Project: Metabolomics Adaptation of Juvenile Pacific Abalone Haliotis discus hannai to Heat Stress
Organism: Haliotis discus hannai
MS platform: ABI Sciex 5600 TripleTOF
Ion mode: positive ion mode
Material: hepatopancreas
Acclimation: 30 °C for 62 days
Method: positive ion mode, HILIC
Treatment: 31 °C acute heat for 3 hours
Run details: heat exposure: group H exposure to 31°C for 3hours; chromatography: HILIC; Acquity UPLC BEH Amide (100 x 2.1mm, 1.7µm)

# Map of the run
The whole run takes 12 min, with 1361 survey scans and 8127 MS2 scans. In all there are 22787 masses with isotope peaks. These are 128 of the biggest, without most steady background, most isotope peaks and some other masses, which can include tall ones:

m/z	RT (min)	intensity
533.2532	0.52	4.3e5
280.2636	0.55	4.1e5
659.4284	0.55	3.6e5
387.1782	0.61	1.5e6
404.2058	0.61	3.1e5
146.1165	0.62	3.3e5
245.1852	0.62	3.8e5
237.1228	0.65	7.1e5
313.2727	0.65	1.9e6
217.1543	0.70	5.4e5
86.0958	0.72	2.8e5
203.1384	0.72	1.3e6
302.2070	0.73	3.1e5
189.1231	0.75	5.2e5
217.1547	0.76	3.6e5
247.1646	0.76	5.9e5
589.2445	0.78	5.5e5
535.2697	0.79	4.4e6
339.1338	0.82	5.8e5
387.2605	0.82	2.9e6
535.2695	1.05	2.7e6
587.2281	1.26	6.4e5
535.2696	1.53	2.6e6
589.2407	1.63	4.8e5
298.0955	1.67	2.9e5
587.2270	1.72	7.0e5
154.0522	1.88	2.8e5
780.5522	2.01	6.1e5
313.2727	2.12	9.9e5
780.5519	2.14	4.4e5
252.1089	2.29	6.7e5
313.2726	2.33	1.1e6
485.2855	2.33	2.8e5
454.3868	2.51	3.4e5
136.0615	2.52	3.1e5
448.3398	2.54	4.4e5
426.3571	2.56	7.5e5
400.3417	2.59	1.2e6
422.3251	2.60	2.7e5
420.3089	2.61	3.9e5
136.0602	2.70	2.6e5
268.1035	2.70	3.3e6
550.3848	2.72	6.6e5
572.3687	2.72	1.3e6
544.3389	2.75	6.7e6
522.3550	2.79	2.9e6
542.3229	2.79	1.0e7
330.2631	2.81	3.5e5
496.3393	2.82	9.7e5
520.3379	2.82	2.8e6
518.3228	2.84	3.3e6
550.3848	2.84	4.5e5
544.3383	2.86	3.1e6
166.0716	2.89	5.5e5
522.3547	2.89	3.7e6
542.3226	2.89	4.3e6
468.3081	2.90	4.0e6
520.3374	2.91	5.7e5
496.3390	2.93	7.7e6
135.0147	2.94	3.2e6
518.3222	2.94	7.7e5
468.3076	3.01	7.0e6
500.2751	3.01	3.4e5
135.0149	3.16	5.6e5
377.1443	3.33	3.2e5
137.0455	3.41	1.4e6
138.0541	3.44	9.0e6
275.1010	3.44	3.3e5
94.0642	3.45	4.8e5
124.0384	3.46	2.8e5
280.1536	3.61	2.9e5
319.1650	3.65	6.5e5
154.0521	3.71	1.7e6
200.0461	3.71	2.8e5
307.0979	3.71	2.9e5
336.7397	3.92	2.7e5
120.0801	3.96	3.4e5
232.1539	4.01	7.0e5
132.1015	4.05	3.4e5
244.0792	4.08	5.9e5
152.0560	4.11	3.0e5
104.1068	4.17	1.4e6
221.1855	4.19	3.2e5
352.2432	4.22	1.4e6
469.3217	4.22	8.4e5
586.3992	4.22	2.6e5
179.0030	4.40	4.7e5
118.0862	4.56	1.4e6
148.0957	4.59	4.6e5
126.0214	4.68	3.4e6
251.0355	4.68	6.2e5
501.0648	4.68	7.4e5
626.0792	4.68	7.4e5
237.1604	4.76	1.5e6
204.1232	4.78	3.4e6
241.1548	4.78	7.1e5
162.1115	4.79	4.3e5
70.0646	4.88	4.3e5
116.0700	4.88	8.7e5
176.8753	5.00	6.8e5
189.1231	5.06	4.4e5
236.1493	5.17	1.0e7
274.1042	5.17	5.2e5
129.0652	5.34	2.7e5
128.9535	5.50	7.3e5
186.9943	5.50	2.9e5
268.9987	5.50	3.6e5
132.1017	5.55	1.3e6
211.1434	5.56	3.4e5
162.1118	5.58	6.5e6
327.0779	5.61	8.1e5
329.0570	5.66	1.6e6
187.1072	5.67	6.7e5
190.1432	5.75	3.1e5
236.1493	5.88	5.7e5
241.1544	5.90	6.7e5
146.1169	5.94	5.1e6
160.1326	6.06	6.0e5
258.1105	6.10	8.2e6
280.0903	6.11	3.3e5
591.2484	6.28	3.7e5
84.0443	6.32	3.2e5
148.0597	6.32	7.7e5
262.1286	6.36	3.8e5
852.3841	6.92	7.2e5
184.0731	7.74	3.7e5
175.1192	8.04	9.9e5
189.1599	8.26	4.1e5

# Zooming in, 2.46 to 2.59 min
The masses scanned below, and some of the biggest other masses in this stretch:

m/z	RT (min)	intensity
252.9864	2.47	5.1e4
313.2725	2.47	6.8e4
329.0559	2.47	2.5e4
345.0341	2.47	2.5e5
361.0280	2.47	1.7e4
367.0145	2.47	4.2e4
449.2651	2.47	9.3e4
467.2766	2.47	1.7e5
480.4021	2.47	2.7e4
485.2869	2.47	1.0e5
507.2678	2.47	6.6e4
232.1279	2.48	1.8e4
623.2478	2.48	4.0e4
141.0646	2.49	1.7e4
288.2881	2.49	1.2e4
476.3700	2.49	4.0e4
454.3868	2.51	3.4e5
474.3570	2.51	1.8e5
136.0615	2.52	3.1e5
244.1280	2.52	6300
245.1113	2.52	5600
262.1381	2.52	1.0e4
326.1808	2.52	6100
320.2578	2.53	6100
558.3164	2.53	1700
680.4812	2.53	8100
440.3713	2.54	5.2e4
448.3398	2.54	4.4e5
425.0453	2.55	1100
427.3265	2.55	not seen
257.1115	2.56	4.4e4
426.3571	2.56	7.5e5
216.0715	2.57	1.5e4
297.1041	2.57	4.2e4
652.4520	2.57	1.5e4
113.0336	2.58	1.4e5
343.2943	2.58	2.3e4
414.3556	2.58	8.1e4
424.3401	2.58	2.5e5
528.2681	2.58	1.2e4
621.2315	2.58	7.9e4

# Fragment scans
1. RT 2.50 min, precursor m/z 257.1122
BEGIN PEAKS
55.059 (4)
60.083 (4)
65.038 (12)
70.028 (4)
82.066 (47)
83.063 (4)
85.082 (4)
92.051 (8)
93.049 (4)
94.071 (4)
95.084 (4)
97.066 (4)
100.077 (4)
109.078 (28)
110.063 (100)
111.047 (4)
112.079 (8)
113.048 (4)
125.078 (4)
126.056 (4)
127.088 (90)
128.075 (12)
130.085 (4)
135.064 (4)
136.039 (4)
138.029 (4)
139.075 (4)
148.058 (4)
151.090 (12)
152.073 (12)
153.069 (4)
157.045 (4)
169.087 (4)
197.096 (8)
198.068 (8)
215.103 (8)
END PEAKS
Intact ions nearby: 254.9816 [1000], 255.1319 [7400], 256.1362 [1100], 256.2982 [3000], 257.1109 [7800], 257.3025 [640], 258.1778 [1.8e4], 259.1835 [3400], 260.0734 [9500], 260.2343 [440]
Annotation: Composition C11H17N2O5+; not identified further. Confidence 0.95. Class: Carboxylic acids and derivatives.
Peak assignments:
- m/z 215.103 C9H15N2O4+ loss of C2H2O
- m/z 169.087 C9H13O3+ loss of C2H4N2O2
- m/z 152.073 C8H10NO2+
- m/z 136.039 C7H6NO2+
- m/z 127.088 C6H11N2O+
- m/z 126.056 C6H8NO2+
- m/z 109.078 C6H9N2+
- m/z 100.077 C5H10NO+
- m/z 97.066 C6H9O+
- m/z 92.051 C6H6N+
- m/z 82.066 C5H8N+
- m/z 65.038 C5H5+

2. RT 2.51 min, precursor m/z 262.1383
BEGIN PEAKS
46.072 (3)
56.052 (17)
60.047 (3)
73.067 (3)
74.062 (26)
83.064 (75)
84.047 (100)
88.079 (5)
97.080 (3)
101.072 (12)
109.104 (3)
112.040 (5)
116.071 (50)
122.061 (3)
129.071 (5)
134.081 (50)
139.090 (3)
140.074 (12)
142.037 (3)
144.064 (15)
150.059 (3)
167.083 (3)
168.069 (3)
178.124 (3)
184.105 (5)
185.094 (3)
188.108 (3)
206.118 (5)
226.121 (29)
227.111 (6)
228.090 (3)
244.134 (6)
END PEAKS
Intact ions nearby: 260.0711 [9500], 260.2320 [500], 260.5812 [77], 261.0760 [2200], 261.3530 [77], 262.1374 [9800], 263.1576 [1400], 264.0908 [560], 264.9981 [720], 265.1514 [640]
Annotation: Precursor loses 2 H2O to 226.121. Low-mass fragments fit 134.081 C5H12NO3+, 116.071 C5H10NO2+, 101.072 C4H9N2O+.

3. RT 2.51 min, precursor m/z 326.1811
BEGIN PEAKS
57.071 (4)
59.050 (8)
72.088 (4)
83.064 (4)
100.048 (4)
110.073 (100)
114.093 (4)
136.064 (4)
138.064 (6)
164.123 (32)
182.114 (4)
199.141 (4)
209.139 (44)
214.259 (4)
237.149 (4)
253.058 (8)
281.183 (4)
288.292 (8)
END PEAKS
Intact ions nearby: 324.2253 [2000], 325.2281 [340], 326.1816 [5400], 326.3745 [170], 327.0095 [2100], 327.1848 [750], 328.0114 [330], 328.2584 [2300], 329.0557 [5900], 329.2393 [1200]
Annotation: Ion C14H24N5O4+, likely [M+H]+ of C14H23N5O4; structure open. Confidence 0.80.
Candidates for C14H23N5O4 [M+H]+, with the chance of each:
- CC(NC(=O)C(NC(=O)C(N)Cc1cnc[nH]1)C(C)C)C(=O)O (0.20)
- CC(NC(=O)C(N)Cc1cnc[nH]1)C(=O)NC(C(=O)O)C(C)C (0.16)
- COC(=O)CNC(=O)C(NC(=O)C(N)Cc1cnc[nH]1)C(C)C (in silico) (0.04)
- none of these (0.60)
Peak assignments:
- m/z 182.114 C5H16N3O4+
- m/z 136.064 C5H6N5+
- m/z 114.093 C6H12NO+
- m/z 59.050 C3H7O+
- m/z 57.071 C4H9+

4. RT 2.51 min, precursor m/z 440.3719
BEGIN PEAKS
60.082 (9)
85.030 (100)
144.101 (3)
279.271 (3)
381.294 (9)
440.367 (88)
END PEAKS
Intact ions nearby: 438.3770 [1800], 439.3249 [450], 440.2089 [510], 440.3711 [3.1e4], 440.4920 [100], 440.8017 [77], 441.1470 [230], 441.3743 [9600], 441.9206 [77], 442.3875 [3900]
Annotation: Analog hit: CAR 14:0 | [M]+ | delta +68.0626 | +C5H8. Ion formula C26H50NO4+. The scaffold is a hypothesis.
Peak assignments:
- m/z 279.271 C19H35O+
- m/z 85.030 C4H5O2+
- m/z 60.082 C3H10N+

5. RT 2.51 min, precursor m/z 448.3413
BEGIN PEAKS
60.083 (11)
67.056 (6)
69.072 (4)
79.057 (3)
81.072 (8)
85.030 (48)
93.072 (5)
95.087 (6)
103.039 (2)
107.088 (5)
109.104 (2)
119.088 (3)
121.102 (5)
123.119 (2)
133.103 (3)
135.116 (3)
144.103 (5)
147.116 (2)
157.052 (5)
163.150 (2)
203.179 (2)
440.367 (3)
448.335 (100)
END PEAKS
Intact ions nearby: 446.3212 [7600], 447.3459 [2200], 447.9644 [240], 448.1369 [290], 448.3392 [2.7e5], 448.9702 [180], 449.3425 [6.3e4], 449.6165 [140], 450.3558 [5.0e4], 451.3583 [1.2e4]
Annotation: Lipid CAR 20:4 (C27H45NO4, [M+H]+), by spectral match. Class: acylcarnitine.
Peak assignments:
- m/z 203.179 C15H23+
- m/z 163.150 C12H19+
- m/z 157.052 C7H9O4+
- m/z 144.103 C7H14NO2+
- m/z 133.103 C10H13+
- m/z 121.102 C9H13+
- m/z 119.088 C9H11+
- m/z 107.088 C8H11+
- m/z 95.087 C7H11+
- m/z 93.072 C7H9+
- m/z 85.030 C4H5O2+
- m/z 81.072 C6H9+

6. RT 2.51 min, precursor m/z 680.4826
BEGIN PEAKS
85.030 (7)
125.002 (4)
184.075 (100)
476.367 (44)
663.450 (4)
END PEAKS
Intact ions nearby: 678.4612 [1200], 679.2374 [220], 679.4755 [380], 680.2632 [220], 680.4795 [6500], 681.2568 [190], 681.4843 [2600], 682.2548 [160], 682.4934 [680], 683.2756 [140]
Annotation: Ion formula probably C35H71NO9P+. Confidence 0.58.
Peak assignments:
- m/z 184.075 C5H15NO4P+
- m/z 85.030 C4H5O2+

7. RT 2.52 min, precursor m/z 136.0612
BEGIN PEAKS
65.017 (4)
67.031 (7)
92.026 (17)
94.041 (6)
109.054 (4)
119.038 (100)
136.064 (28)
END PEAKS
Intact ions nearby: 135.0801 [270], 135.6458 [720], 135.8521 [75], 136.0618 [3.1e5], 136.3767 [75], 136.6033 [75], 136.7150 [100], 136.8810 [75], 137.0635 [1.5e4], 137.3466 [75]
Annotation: Adenine, C5H5N5, [M+H]+, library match (level 2). SMILES Nc1ncnc2[nH]cnc12. Compound class: Imidazopyrimidines.
Peak assignments:
- m/z 136.064 C5H6N5+ precursor
- m/z 119.038 C5H3N4+ loss of NH3
- m/z 94.041 C4H4N3+ loss of CH2N2
- m/z 92.026 C4H2N3+ loss of CH4N2
- m/z 67.031 C3H3N2+ loss of C2H3N3

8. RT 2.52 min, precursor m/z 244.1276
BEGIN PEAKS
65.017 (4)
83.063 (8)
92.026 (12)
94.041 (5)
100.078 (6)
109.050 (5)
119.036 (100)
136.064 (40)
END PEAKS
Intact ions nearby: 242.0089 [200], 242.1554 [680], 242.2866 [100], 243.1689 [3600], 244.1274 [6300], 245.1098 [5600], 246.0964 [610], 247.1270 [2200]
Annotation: Tentative formulas, best first: C10H18N3O4+, score 0.72. Top candidate: [M+H]+ of C10H17N3O4. If C10H18N3O4+: fragments: 119.036 C4H7O4+, 109.050 C3H9O4+, 100.078 C5H10NO+, 94.041 C4H4N3+, 92.026 C4H2N3+.

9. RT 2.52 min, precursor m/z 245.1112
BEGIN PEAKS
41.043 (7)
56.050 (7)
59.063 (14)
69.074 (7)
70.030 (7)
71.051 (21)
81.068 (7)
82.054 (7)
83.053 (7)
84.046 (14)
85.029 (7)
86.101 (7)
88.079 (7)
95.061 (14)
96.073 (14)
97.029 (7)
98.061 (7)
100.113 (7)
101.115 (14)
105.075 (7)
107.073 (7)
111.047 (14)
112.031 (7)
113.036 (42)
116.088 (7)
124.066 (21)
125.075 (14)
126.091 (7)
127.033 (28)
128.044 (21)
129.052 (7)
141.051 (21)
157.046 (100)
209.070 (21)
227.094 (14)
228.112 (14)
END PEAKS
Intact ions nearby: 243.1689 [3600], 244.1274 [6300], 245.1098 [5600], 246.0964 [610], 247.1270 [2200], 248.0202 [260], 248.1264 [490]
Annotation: Low-mass fragments fit 71.051 C4H7O+, 56.050 C3H6N+.

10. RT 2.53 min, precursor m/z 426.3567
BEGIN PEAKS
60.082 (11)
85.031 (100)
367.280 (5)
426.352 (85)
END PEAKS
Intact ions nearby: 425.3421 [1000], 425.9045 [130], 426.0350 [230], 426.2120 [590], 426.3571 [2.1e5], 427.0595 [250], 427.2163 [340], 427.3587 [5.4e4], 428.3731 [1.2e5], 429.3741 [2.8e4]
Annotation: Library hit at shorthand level: CAR 18:1 | C25H47NO4 | [M+H]+. Class: acylcarnitine.

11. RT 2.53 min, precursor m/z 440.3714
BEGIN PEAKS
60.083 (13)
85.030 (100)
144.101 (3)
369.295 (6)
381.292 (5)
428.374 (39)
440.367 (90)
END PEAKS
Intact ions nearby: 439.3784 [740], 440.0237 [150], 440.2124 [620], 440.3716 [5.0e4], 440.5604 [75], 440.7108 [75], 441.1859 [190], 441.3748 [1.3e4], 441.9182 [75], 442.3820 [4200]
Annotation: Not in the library, but it fragments like CAR 18:2 offset by +16.0313 = +CH4. Formula C26H49NO4, [M+H]+. The scaffold is a hypothesis.
Peak assignments:
- m/z 85.030 C4H5O2+

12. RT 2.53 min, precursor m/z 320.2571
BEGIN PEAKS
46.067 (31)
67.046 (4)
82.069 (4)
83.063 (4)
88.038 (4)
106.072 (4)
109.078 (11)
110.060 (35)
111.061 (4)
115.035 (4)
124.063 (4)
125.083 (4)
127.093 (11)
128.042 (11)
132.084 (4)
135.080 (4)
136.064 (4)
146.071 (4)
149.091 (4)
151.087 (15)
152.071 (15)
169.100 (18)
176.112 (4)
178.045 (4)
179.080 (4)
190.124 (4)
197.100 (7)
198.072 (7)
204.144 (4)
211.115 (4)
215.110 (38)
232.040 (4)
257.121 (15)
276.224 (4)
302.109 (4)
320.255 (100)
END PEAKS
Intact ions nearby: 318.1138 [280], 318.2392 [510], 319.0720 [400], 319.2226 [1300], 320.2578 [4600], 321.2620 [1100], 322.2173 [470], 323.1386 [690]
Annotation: Low-mass fragments fit 109.078 C6H9N2+, 46.067 C2H8N+.

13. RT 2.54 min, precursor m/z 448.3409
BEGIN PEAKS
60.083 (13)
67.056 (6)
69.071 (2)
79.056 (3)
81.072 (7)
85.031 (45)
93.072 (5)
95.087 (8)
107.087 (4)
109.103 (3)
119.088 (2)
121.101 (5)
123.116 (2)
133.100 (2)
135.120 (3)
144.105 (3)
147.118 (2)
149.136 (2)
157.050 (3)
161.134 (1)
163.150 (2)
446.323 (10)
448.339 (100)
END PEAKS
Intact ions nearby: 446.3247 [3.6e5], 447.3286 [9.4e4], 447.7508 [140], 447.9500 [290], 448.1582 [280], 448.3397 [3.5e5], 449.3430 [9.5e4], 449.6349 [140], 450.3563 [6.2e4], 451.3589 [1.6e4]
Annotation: Appears at about the same time as scan 10, and the two masses fit one molecule, C25H47NO4, as [M+H]+ there and [M+Na]+ here. So this ion is probably C25H47NNaO4+.

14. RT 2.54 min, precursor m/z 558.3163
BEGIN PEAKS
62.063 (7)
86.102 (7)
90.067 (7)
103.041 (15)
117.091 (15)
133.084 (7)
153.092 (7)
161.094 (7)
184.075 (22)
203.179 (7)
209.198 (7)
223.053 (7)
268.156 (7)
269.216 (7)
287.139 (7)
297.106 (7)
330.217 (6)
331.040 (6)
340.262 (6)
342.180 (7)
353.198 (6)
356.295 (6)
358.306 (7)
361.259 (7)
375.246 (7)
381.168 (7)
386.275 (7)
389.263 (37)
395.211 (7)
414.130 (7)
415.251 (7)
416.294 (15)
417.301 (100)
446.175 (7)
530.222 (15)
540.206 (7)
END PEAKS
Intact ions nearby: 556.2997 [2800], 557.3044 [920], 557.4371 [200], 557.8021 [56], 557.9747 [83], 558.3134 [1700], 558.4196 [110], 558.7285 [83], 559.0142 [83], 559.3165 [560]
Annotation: Ion formula probably C28H49NO8P+. Confidence 0.57.
Peak assignments:
- m/z 417.301 C26H41O4+
- m/z 416.294 C22H43NO4P+
- m/z 386.275 C24H36NO3+
- m/z 381.168 C16H30O8P+
- m/z 340.262 C16H39NO4P+
- m/z 268.156 C14H22NO4+
- m/z 223.053 C11H12O3P+
- m/z 203.179 C15H23+
- m/z 184.075 C5H15NO4P+
- m/z 153.092 C9H13O2+
- m/z 117.091 C6H13O2+
- m/z 103.041 C4H7O3+

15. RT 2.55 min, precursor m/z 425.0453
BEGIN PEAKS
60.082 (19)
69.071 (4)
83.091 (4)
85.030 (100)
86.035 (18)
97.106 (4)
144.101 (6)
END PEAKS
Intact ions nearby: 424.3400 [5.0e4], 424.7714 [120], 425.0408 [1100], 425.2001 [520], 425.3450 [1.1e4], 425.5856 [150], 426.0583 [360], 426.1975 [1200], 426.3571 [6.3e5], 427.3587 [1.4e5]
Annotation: Low-mass fragments fit 85.030 C4H5O2+, 60.082 C3H10N+. Often a marker: 85.030 (the acylcarnitine marker); isomers are possible.

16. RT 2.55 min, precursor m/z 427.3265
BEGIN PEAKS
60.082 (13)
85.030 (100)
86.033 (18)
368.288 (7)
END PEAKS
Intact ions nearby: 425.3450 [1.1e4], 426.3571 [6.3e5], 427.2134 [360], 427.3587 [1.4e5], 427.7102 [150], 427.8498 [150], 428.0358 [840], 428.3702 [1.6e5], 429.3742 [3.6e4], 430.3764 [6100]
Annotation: Low-mass fragments fit 85.030 C4H5O2+, 60.082 C3H10N+. Often a marker: 85.030 (the acylcarnitine marker); isomers are possible.

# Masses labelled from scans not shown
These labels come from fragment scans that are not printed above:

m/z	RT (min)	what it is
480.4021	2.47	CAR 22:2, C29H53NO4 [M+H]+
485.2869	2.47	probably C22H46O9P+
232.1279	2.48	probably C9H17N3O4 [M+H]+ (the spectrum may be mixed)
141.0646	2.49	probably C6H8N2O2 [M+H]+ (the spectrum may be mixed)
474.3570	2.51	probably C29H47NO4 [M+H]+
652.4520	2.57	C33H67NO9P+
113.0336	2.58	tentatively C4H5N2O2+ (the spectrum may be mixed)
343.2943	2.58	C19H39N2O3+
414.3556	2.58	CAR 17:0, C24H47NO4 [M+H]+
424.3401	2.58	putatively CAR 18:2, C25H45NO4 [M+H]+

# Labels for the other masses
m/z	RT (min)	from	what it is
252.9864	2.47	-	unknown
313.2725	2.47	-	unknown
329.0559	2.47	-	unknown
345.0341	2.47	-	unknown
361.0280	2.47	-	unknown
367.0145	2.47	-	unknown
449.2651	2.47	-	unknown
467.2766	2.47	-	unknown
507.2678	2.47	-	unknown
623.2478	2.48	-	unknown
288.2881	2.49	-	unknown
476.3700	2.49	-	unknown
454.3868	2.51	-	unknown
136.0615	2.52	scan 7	putatively Adenine, C5H5N5 [M+H]+
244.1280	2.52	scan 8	unknown
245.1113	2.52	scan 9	unknown
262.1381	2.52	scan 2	unknown
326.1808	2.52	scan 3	probably C14H23N5O4 [M+H]+
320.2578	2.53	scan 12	unknown
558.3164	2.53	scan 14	tentatively C28H49NO8P+
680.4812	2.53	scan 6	tentatively C35H71NO9P+
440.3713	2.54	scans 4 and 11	probably C26H49NO4 [M+H]+
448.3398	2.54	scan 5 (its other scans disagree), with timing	putatively CAR 20:4, C27H45NO4 [M+H]+, though it may just be [M+Na]+ of the molecule that gives 426.3571 (putatively CAR 18:1)
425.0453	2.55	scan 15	unknown
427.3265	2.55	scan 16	unknown
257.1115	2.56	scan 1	C11H17N2O5+
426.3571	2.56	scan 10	putatively CAR 18:1, C25H47NO4 [M+H]+
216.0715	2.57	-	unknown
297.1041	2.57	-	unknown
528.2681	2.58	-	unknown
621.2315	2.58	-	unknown